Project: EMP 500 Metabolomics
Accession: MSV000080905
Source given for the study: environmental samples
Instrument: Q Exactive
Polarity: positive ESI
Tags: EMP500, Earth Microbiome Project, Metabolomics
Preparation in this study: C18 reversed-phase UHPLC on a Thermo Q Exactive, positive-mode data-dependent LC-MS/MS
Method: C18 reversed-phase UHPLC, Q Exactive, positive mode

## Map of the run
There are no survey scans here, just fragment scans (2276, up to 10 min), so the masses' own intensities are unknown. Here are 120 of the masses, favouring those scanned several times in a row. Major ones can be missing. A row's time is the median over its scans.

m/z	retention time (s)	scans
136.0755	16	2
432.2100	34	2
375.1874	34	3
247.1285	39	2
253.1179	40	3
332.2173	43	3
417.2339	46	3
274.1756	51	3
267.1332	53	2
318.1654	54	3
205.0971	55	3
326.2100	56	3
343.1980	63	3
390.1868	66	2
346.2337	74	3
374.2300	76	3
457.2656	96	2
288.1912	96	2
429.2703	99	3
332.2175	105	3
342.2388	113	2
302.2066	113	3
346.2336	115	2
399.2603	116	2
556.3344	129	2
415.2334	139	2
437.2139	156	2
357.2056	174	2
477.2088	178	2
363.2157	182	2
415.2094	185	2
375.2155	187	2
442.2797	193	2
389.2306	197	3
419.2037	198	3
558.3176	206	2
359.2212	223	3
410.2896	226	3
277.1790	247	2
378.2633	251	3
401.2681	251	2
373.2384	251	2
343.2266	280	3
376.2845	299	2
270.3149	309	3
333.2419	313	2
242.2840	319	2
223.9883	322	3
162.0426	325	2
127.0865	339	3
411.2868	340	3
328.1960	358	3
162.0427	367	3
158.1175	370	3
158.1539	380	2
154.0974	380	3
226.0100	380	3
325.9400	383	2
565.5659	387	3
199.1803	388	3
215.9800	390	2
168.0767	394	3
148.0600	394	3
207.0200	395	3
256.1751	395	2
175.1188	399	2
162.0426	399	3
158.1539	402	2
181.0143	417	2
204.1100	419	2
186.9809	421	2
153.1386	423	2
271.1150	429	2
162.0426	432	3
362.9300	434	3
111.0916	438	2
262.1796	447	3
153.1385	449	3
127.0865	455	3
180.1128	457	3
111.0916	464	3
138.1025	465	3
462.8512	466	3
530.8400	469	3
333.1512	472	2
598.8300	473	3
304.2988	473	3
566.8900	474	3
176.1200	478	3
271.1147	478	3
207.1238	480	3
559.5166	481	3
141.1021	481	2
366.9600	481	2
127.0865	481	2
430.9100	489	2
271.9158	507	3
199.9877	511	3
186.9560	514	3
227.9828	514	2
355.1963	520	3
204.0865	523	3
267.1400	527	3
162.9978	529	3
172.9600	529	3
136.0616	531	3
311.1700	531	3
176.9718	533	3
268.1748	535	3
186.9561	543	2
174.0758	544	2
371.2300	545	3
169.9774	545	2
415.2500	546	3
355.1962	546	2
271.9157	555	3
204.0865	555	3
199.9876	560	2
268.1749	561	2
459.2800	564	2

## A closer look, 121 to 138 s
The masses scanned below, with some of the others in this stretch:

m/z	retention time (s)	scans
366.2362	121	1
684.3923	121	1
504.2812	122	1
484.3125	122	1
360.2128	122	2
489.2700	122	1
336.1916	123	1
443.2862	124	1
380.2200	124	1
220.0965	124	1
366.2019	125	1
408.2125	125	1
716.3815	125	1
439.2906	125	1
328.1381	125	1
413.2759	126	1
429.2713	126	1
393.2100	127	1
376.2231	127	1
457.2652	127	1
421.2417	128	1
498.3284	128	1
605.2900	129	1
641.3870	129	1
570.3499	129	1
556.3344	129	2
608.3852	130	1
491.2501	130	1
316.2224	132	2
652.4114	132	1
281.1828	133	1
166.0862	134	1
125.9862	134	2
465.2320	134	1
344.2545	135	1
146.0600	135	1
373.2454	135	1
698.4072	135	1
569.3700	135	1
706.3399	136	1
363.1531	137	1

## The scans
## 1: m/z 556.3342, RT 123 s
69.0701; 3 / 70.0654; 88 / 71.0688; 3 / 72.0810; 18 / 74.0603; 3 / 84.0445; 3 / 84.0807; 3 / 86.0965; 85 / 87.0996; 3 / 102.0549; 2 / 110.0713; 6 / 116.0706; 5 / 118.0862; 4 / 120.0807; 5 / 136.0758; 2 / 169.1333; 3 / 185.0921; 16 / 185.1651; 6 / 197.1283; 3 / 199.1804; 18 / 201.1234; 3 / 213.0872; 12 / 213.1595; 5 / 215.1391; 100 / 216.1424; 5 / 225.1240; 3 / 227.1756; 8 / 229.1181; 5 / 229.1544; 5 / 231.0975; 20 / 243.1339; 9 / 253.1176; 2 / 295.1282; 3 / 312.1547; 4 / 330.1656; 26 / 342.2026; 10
Best ion formula, uncertain: C26H46N5O8+.
Peak formulas, by exact mass:
- 342.2026 C16H28N3O5+
- 330.1656 C14H24N3O6+
- 243.1339 C11H19N2O4+
- 231.0975 C9H15N2O5+
- 229.1544 C11H21N2O3+
- 229.1181 C10H17N2O4+
- 227.1756 C12H23N2O2+
- 215.1391 C10H19N2O3+
- 213.1595 C11H21N2O2+
- 213.0872 C9H13N2O4+
- 199.1804 C11H23N2O+
- 185.1651 C10H21N2O+
- 185.0921 C8H13N2O3+
- 120.0807 C8H10N+
- 116.0706 C5H10NO2+
- 110.0713 C5H8N3+
- 86.0965 C5H12N+
- 72.0810 C4H10N+
- 70.0654 C4H8N+

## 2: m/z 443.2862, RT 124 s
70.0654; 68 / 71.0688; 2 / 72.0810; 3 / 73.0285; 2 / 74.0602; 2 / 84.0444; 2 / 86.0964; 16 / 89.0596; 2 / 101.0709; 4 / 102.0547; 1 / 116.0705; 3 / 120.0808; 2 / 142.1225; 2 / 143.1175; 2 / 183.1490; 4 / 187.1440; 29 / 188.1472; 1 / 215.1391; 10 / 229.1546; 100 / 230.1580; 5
Ion C21H39N4O6+, likely [M+H]+ of C21H38N4O6; structure open.
Peak formulas, by exact mass:
- 229.1546 C11H21N2O3+
- 215.1391 C10H19N2O3+
- 187.1440 C9H19N2O2+
- 101.0709 C4H9N2O+
- 86.0964 C5H12N+
- 70.0654 C4H8N+

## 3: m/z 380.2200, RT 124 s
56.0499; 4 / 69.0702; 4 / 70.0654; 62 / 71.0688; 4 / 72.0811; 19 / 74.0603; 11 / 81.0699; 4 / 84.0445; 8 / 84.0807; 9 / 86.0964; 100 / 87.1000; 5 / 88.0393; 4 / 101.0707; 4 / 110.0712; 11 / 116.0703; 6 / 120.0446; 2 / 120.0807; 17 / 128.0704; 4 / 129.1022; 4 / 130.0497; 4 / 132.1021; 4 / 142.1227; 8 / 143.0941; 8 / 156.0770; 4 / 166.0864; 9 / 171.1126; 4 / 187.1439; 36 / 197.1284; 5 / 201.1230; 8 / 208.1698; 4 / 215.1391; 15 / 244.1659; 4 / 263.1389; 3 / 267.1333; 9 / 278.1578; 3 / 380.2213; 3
Best ion formula, uncertain: C16H34N3O5S+. This ion alone may not settle the call.
Peak formulas, by exact mass:
- 380.2213 C16H34N3O5S+ precursor
- 244.1659 C11H22N3O3+ (loss of C5H12O2S)
- 215.1391 C10H19N2O3+ (loss of C6H15NO2S)
- 208.1698 C13H22NO+
- 201.1230 C9H17N2O3+ (loss of C7H17NO2S)
- 197.1284 C10H17N2O2+
- 187.1439 C9H19N2O2+ (loss of C7H15NO3S)
- 171.1126 C8H15N2O2+
- 166.0864 C9H12NO2+
- 142.1227 C8H16NO+
- 130.0497 C5H8NO3+
- 128.0704 C6H10NO2+
- 120.0807 C8H10N+
- 116.0703 C5H10NO2+
- 110.0712 C5H8N3+
- 86.0964 C5H12N+
- 84.0807 C5H10N+
- 84.0445 C4H6NO+
- 81.0699 C6H9+
- 74.0603 C3H8NO+
- 72.0811 C4H10N+
- 70.0654 C4H8N+
- 56.0499 C3H6N+

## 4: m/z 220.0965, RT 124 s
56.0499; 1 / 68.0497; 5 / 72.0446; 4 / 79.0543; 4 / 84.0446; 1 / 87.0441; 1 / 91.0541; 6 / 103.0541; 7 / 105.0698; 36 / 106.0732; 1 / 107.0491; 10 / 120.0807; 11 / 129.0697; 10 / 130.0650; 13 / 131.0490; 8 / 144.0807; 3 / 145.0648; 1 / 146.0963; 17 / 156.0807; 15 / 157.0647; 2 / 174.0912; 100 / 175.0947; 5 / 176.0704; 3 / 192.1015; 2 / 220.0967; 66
Composition C12H14NO3+; not identified further. Likely class: Carboxylic acids and derivatives.
Peak formulas, by exact mass:
- 220.0967 C12H14NO3+ precursor
- 174.0912 C11H12NO+ (loss of CH2O2)
- 156.0807 C11H10N+ (loss of CH2O2 + H2O)
- 146.0963 C10H12N+ (loss of C2H2O3)
- 131.0490 C9H7O+ (loss of C3H7NO2)
- 130.0650 C9H8N+ (loss of C3H6O3)
- 129.0697 C10H9+ (loss of C2H5NO3)
- 120.0807 C8H10N+ (loss of C4H4O3)
- 107.0491 C7H7O+ (loss of C5H7NO2)
- 105.0698 C8H9+ (loss of C4H5NO3)
- 103.0541 C8H7+ (loss of C4H7NO3)
- 91.0541 C7H7+ (loss of C5H7NO3)
- 68.0497 C4H6N+ (loss of C8H8O3)

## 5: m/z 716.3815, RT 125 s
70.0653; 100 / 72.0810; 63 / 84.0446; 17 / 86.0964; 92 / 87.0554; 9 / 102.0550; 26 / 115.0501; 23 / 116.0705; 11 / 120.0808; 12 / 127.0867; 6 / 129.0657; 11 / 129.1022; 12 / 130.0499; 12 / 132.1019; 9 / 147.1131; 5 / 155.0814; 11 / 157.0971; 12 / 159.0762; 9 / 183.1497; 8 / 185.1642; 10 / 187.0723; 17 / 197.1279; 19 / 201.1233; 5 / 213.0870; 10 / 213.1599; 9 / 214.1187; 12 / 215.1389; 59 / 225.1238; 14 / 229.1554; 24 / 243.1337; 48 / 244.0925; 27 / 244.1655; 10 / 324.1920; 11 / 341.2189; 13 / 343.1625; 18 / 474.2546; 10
Low-mass fragments fit 159.0762 C6H11N2O3+, 157.0971 C7H13N2O2+, 155.0814 C7H11N2O2+, 147.1131 C6H15N2O2+, 132.1019 C6H14NO2+, 130.0499 C5H8NO3+, 129.1022 C6H13N2O+, 129.0657 C5H9N2O2+, 127.0867 C6H11N2O+, 120.0808 C8H10N+, 116.0705 C5H10NO2+, 115.0501 C4H7N2O2+, 102.0550 C4H8NO2+, 87.0554 C3H7N2O+, 86.0964 C5H12N+, 84.0446 C4H6NO+, 72.0810 C4H10N+, 70.0653 C4H8N+. No confident formula. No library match.

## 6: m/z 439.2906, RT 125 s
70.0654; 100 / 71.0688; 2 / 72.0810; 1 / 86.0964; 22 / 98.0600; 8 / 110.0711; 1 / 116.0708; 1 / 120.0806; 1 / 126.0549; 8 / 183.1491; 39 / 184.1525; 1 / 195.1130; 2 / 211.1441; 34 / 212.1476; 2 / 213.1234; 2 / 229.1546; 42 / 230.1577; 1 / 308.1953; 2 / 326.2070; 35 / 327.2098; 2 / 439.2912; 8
Ion C22H39N4O5+, likely [M+H]+ of C22H38N4O5; structure open. Likely class: Polypeptides.
Peak formulas, by exact mass:
- 439.2912 C22H39N4O5+ precursor
- 326.2070 C16H28N3O4+ (loss of C6H11NO)
- 229.1546 C11H21N2O3+
- 211.1441 C11H19N2O2+
- 183.1491 C10H19N2O+
- 126.0549 C6H8NO2+
- 98.0600 C5H8NO+
- 86.0964 C5H12N+
- 70.0654 C4H8N+
Structure candidates for C22H38N4O5 [M+H]+, most likely first:
- CC(C)CC(N)C(=O)N1CCCC1C(=O)N1CCCC1C(=O)NC(CC(C)C)C(=O)O 4%
- CCC(C)C(NC(=O)C1CCCN1C(=O)C1CCCN1C(=O)C(N)CC(C)C)C(=O)O (in silico) 4%
- CCC(C)C(N)C(=O)N1CCCC1C(=O)N1CCCC1C(=O)NC(C(=O)O)C(C)CC (in silico) 3%
- CCC(C)C(N)C(=O)N1CCCC1C(=O)N1CCCC1C(=O)NC(CC(C)C)C(=O)O (in silico) 3%
- not listed 86%

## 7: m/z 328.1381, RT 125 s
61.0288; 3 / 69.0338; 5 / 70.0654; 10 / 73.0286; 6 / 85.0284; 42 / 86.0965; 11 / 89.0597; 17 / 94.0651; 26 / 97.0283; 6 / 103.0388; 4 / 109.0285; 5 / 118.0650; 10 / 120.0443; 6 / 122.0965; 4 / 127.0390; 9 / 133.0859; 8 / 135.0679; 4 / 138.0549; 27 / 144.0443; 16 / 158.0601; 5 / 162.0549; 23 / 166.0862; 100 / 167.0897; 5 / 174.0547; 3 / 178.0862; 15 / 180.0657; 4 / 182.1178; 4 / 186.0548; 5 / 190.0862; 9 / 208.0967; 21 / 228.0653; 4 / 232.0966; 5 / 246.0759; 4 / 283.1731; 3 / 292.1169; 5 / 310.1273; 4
[M+H]+ of C15H21NO7; a weak lead is CCOC(=O)c1ccc(NC2OC(CO)C(O)C(O)C2O)cc1 or something close to it. Likely class: Benzene and substituted derivatives.
Peak formulas, by exact mass:
- 310.1273 C15H20NO6+ (loss of H2O)
- 292.1169 C15H18NO5+ (loss of 2 H2O)
- 232.0966 C13H14NO3+
- 208.0967 C11H14NO3+ (loss of C4H8O4)
- 190.0862 C11H12NO2+ (loss of C4H10O5)
- 182.1178 C10H16NO2+ (loss of C5H6O5)
- 180.0657 C9H10NO3+ (loss of C6H12O4)
- 178.0862 C10H12NO2+ (loss of C5H10O5)
- 166.0862 C9H12NO2+ (loss of C6H10O5)
- 162.0549 C9H8NO2+ (loss of C6H14O5)
- 158.0601 C10H8NO+
- 144.0443 C9H6NO+
- 138.0549 C7H8NO2+ (loss of C8H14O5)
- 133.0859 C6H13O3+ (loss of C9H9NO4)
- 127.0390 C6H7O3+
- 122.0965 C8H12N+
- 120.0443 C7H6NO+
- 118.0650 C8H8N+
- 109.0285 C6H5O2+
- 97.0283 C5H5O2+
- 94.0651 C6H8N+
- 89.0597 C4H9O2+
- 86.0965 C5H12N+
- 85.0284 C4H5O2+
- 73.0286 C3H5O2+
- 70.0654 C4H8N+
- 69.0338 C4H5O+
Structure candidates for C15H21NO7 [M+H]+, most likely first:
- CCOC(=O)c1ccc(NC2OC(CO)C(O)C(O)C2O)cc1 28%
- CCOC(=O)c1ccc(NC2(CO)OC(CO)C(O)C2O)cc1 7%
- not listed 65%

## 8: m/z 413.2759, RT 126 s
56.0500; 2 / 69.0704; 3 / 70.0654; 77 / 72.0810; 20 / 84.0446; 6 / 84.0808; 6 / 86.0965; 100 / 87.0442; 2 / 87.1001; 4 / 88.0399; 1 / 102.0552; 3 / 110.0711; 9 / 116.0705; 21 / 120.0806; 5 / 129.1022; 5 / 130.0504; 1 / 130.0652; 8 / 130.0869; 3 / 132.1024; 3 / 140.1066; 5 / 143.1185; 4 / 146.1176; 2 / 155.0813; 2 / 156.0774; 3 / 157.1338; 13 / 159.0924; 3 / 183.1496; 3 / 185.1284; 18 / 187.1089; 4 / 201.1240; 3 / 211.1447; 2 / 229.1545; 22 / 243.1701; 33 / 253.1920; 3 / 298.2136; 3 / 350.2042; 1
Ion C20H37N4O5+, likely [M+H]+ of C20H36N4O5; structure open. Likely class: Polypeptides.
Peak formulas, by exact mass:
- 243.1701 C12H23N2O3+ (loss of C8H14N2O2)
- 229.1545 C11H21N2O3+ (loss of C9H16N2O2)
- 185.1284 C9H17N2O2+
- 157.1338 C8H17N2O+
- 143.1185 C7H15N2O+
- 140.1066 C8H14NO+
- 130.0652 C9H8N+
- 129.1022 C6H13N2O+
- 120.0806 C8H10N+
- 116.0705 C5H10NO2+
- 110.0711 C5H8N3+
- 86.0965 C5H12N+
- 84.0808 C5H10N+
- 84.0446 C4H6NO+
- 72.0810 C4H10N+
- 70.0654 C4H8N+

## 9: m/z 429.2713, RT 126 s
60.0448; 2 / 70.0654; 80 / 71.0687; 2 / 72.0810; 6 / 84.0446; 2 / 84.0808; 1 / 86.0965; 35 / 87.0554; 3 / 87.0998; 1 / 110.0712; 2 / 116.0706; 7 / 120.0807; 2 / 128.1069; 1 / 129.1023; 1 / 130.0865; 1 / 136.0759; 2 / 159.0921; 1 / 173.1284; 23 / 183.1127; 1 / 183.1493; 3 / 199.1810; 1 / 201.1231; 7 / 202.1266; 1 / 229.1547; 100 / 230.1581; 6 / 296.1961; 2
Ion C20H37N4O6+, likely [M+H]+ of C20H36N4O6; structure open.
Peak formulas, by exact mass:
- 229.1547 C11H21N2O3+
- 201.1231 C9H17N2O3+
- 173.1284 C8H17N2O2+
- 116.0706 C5H10NO2+
- 86.0965 C5H12N+
- 72.0810 C4H10N+
- 70.0654 C4H8N+
Structure candidates for C20H36N4O6 [M+H]+, most likely first:
- CCC(C)C(NC(=O)C1CCCN1C(=O)C(NC(=O)C(N)C(C)O)C(C)C)C(=O)O (in silico) 9%
- CC(C)CC(NC(=O)C1CCCN1C(=O)C(NC(=O)C(N)C(C)O)C(C)C)C(=O)O (in silico) 3%
- not listed 88%

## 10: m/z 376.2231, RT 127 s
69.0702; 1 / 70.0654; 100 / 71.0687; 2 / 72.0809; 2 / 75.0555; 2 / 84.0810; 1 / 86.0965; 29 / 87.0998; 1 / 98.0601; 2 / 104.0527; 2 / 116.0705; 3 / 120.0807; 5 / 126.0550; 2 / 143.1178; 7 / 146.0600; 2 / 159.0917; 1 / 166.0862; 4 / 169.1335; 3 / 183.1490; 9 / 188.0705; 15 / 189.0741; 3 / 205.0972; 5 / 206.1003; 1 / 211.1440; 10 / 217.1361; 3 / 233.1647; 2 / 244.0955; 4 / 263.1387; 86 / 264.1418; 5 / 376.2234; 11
Level 3: related to the [M+H]+ ion of H-Ile-Pro-OH, CCC(C)C(N)C(=O)N1CCCC1C(=O)O, with +C9H9NO (+147.0684 Da). Formula C20H29N3O4, [M+H]+. The link is tentative.
Peak formulas, by exact mass:
- 376.2234 C20H30N3O4+ precursor
- 263.1387 C14H19N2O3+ (loss of C6H11NO)
- 233.1647 C14H21N2O+ (loss of C6H9NO3)
- 116.0705 C5H10NO2+
- 86.0965 C5H12N+
- 72.0809 C4H10N+
- 70.0654 C4H8N+
- 69.0702 C5H9+

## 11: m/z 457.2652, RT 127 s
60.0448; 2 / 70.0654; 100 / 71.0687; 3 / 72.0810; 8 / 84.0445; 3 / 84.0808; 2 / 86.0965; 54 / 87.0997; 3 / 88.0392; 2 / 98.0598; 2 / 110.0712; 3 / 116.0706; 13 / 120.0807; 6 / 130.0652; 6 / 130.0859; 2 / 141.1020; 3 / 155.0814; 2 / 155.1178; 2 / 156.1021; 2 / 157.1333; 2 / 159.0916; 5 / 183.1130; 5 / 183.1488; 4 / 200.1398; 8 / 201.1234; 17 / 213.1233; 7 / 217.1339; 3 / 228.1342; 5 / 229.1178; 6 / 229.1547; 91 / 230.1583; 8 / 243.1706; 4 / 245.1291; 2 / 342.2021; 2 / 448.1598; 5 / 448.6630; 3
Ion C21H37N4O7+, likely [M+H]+ of C21H36N4O7; structure open. Likely class: Polypeptides.
Peak formulas, by exact mass:
- 229.1547 C11H21N2O3+
- 229.1178 C10H17N2O4+
- 228.1342 C10H18N3O3+
- 213.1233 C10H17N2O3+
- 201.1234 C9H17N2O3+
- 200.1398 C9H18N3O2+
- 183.1130 C9H15N2O2+
- 159.0916 C10H11N2+
- 130.0652 C9H8N+
- 120.0807 C8H10N+
- 116.0706 C5H10NO2+
- 86.0965 C5H12N+
- 72.0810 C4H10N+
- 70.0654 C4H8N+

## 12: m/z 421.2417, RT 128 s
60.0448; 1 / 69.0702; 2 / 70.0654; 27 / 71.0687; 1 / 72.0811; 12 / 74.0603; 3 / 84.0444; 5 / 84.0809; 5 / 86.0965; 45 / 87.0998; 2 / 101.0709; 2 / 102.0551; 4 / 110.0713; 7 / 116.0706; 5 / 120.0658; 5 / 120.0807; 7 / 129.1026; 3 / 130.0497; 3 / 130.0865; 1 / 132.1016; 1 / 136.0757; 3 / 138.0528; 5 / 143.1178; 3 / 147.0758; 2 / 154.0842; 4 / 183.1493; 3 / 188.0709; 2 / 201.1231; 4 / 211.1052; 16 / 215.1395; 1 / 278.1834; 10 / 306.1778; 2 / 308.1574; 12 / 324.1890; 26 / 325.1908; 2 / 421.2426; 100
Ion C19H34N4NaO5+, likely [M+Na]+ of C19H34N4O5; structure open.
Peak formulas, by exact mass:
- 421.2426 C19H34N4NaO5+ precursor
- 324.1890 C14H27N3NaO4+ (loss of C5H7NO)
- 308.1574 C13H23N3NaO4+ (loss of C6H11NO)
- 306.1778 C14H25N3NaO3+ (loss of C5H9NO2)
- 278.1834 C13H25N3NaO2+ (loss of C6H9NO3)
- 211.1052 C8H16N2NaO3+
- 201.1231 C9H17N2O3+
- 188.0709 C11H10NO2+
- 183.1493 C10H19N2O+
- 154.0842 C6H13NNaO2+
- 143.1178 C7H15N2O+
- 138.0528 C5H9NNaO2+
- 136.0757 C8H10NO+
- 130.0497 C5H8NO3+
- 129.1026 C6H13N2O+
- 120.0807 C8H10N+
- 120.0658 C4H10NO3+
- 116.0706 C5H10NO2+
- 110.0713 C5H8N3+
- 102.0551 C4H8NO2+
- 101.0709 C4H9N2O+
- 86.0965 C5H12N+
- 84.0809 C5H10N+
- 84.0444 C4H6NO+
- 74.0603 C3H8NO+
- 72.0811 C4H10N+
- 70.0654 C4H8N+
- 69.0702 C5H9+
Structure candidates for C19H34N4O5 [M+Na]+, most likely first:
- Ile-Gly-Leu-Pro, CCC(C)C(N)C(=O)NCC(=O)NC(CC(C)C)C(=O)N1CCCC1C(=O)O 7%
- CCC(C)C(N)C(=O)NCC(=O)NC(C(=O)N1CCCC1C(=O)O)C(C)CC (in silico) 6%
- CCC(C)C(NC(=O)CNC(=O)C(N)CC(C)C)C(=O)N1CCCC1C(=O)O (in silico) 3%
- not listed 84%

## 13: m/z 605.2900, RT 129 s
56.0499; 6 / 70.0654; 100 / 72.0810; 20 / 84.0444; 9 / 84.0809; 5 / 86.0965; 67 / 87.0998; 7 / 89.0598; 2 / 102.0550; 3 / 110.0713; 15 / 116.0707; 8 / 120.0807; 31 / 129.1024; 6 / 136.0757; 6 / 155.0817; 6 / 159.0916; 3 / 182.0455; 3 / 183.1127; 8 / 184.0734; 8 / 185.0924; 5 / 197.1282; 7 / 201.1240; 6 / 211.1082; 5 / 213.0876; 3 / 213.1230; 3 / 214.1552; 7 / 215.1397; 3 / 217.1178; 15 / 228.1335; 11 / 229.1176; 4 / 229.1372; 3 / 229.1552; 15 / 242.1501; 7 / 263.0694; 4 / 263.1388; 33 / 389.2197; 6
Low-mass fragments fit 155.0817 C7H11N2O2+, 136.0757 C8H10NO+, 129.1024 C6H13N2O+, 120.0807 C8H10N+, 116.0707 C5H10NO2+, 110.0713 C5H8N3+, 86.0965 C5H12N+, 84.0809 C5H10N+, 84.0444 C4H6NO+, 72.0810 C4H10N+, 70.0654 C4H8N+, 56.0499 C3H6N+. No confident formula. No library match.

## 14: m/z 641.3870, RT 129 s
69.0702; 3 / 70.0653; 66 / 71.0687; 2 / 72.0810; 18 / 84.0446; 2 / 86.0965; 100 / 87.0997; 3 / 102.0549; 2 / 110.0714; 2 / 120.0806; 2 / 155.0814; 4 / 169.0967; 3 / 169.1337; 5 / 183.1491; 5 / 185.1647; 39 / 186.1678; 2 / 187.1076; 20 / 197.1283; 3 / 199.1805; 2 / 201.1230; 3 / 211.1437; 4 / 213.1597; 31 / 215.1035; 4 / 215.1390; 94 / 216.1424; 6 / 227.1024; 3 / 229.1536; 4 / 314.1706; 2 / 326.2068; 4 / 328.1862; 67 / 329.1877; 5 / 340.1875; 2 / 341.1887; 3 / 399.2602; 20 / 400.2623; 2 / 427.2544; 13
Ion C30H53N6O9+, likely [M+H]+ of C30H52N6O9; structure open. A better scan would help confirm this.
Peak formulas, by exact mass:
- 427.2544 C20H35N4O6+
- 328.1862 C15H26N3O5+
- 326.2068 C16H28N3O4+
- 215.1390 C10H19N2O3+
- 213.1597 C11H21N2O2+
- 187.1076 C8H15N2O3+
- 185.1647 C10H21N2O+
- 183.1491 C10H19N2O+
- 169.1337 C9H17N2O+
- 86.0965 C5H12N+
- 72.0810 C4H10N+
- 70.0653 C4H8N+

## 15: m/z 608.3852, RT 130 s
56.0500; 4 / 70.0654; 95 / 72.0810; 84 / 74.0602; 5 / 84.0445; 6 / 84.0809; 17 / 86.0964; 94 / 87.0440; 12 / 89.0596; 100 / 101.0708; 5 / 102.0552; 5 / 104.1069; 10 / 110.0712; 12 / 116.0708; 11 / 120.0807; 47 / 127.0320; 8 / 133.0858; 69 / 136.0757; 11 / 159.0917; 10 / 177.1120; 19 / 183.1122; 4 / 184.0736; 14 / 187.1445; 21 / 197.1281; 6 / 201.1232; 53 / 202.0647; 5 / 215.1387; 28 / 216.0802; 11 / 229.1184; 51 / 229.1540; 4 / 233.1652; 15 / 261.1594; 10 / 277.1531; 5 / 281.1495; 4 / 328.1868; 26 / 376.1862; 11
Best ion formula, uncertain: C26H58NO14+.
Peak formulas, by exact mass:
- 328.1868 C17H28O6+•
- 216.0802 C16H10N+
- 202.0647 C15H8N+
- 177.1120 C8H17O4+
- 133.0858 C6H13O3+
- 89.0596 C4H9O2+
- 87.0440 C4H7O2+

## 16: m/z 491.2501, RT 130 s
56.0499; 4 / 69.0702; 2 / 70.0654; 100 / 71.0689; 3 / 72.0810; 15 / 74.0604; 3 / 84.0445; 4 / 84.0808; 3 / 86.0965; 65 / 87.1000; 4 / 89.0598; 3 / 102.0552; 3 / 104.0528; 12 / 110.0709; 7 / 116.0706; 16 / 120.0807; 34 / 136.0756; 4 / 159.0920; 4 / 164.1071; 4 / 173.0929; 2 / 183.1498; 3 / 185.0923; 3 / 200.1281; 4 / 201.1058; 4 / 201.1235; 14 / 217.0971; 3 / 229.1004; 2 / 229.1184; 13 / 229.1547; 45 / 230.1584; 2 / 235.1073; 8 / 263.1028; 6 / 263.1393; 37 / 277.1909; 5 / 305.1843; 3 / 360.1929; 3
Ion C24H35N4O7+, likely [M+H]+ of C24H34N4O7; structure open.
Peak formulas, by exact mass:
- 277.1909 C16H25N2O2+
- 263.1393 C14H19N2O3+
- 263.1028 C13H15N2O4+
- 235.1073 C12H15N2O3+
- 229.1547 C11H21N2O3+
- 229.1184 C10H17N2O4+
- 201.1235 C9H17N2O3+
- 164.1071 C10H14NO+
- 159.0920 C10H11N2+
- 136.0756 C8H10NO+
- 120.0807 C8H10N+
- 116.0706 C5H10NO2+
- 110.0709 C5H8N3+
- 86.0965 C5H12N+
- 72.0810 C4H10N+
- 70.0654 C4H8N+
Structure candidates for C24H34N4O7 [M+H]+, most likely first:
- CCC(C)C(NC(=O)C(N)CC(=O)O)C(=O)N1CCCC1C(=O)NC(Cc1ccccc1)C(=O)O 7%
- CC(C)CC(N)C(=O)NC(CC(=O)O)C(=O)N1CCCC1C(=O)NC(Cc1ccccc1)C(=O)O (in silico) 3%
- not listed 90%

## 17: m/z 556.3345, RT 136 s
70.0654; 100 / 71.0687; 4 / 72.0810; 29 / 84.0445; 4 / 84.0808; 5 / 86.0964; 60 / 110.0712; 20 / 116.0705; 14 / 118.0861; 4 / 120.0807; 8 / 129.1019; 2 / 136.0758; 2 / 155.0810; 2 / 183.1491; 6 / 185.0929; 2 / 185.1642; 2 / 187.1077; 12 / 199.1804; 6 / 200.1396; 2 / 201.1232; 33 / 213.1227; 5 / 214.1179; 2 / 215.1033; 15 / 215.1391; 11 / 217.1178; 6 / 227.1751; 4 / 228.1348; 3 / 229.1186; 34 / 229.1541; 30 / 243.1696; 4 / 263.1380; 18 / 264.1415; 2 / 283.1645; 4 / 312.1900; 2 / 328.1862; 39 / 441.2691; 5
Ion C26H46N5O8+, likely [M+H]+ of C26H45N5O8; structure open.
Peak formulas, by exact mass:
- 441.2691 C21H37N4O6+ (loss of C5H9NO2)
- 328.1862 C15H26N3O5+
- 263.1380 C14H19N2O3+
- 229.1541 C11H21N2O3+
- 229.1186 C10H17N2O4+
- 227.1751 C12H23N2O2+
- 217.1178 C9H17N2O4+
- 215.1391 C10H19N2O3+
- 215.1033 C9H15N2O4+
- 213.1227 C10H17N2O3+
- 201.1232 C9H17N2O3+
- 199.1804 C11H23N2O+
- 187.1077 C8H15N2O3+
- 183.1491 C10H19N2O+
- 120.0807 C8H10N+
- 118.0861 C5H12NO2+
- 116.0705 C5H10NO2+
- 110.0712 C5H8N3+
- 86.0964 C5H12N+
- 84.0808 C5H10N+
- 72.0810 C4H10N+
- 70.0654 C4H8N+

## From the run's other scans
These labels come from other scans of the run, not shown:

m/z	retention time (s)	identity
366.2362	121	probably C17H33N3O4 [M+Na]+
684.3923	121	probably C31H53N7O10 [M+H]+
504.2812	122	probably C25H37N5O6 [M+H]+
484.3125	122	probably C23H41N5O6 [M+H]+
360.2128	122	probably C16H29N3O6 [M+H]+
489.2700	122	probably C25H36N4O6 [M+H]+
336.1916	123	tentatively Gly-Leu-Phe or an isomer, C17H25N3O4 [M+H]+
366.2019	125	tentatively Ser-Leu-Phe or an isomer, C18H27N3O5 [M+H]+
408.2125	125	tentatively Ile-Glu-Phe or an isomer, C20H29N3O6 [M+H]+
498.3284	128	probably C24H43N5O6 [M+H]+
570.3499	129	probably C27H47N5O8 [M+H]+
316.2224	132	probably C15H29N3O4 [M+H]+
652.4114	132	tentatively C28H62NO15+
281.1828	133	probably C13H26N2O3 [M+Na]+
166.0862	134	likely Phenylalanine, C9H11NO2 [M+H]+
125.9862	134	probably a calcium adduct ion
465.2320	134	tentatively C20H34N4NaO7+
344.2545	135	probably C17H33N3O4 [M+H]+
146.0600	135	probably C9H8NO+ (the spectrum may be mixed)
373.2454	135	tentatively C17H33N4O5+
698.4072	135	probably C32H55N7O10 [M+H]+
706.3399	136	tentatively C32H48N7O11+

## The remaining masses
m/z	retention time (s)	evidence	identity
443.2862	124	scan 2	probably C21H38N4O6 [M+H]+
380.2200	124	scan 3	tentatively C16H34N3O5S+
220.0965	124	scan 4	C12H14NO3+
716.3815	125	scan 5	not assigned
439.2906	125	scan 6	probably C22H38N4O5 [M+H]+
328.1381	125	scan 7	tentatively CCOC(=O)c1ccc(NC2OC(CO)C(O)C(O)C2O)cc1 or an isomer, C15H21NO7 [M+H]+
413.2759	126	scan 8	probably C20H36N4O5 [M+H]+
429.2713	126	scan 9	probably C20H36N4O6 [M+H]+
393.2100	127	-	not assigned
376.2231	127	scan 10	probably C20H29N3O4 [M+H]+
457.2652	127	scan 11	probably C21H36N4O7 [M+H]+
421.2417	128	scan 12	probably C19H34N4O5 [M+Na]+
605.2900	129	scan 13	not assigned
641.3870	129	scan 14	probably C30H52N6O9 [M+H]+
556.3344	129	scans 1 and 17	probably C26H45N5O8 [M+H]+
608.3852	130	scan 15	tentatively C26H58NO14+
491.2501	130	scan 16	probably C24H34N4O7 [M+H]+
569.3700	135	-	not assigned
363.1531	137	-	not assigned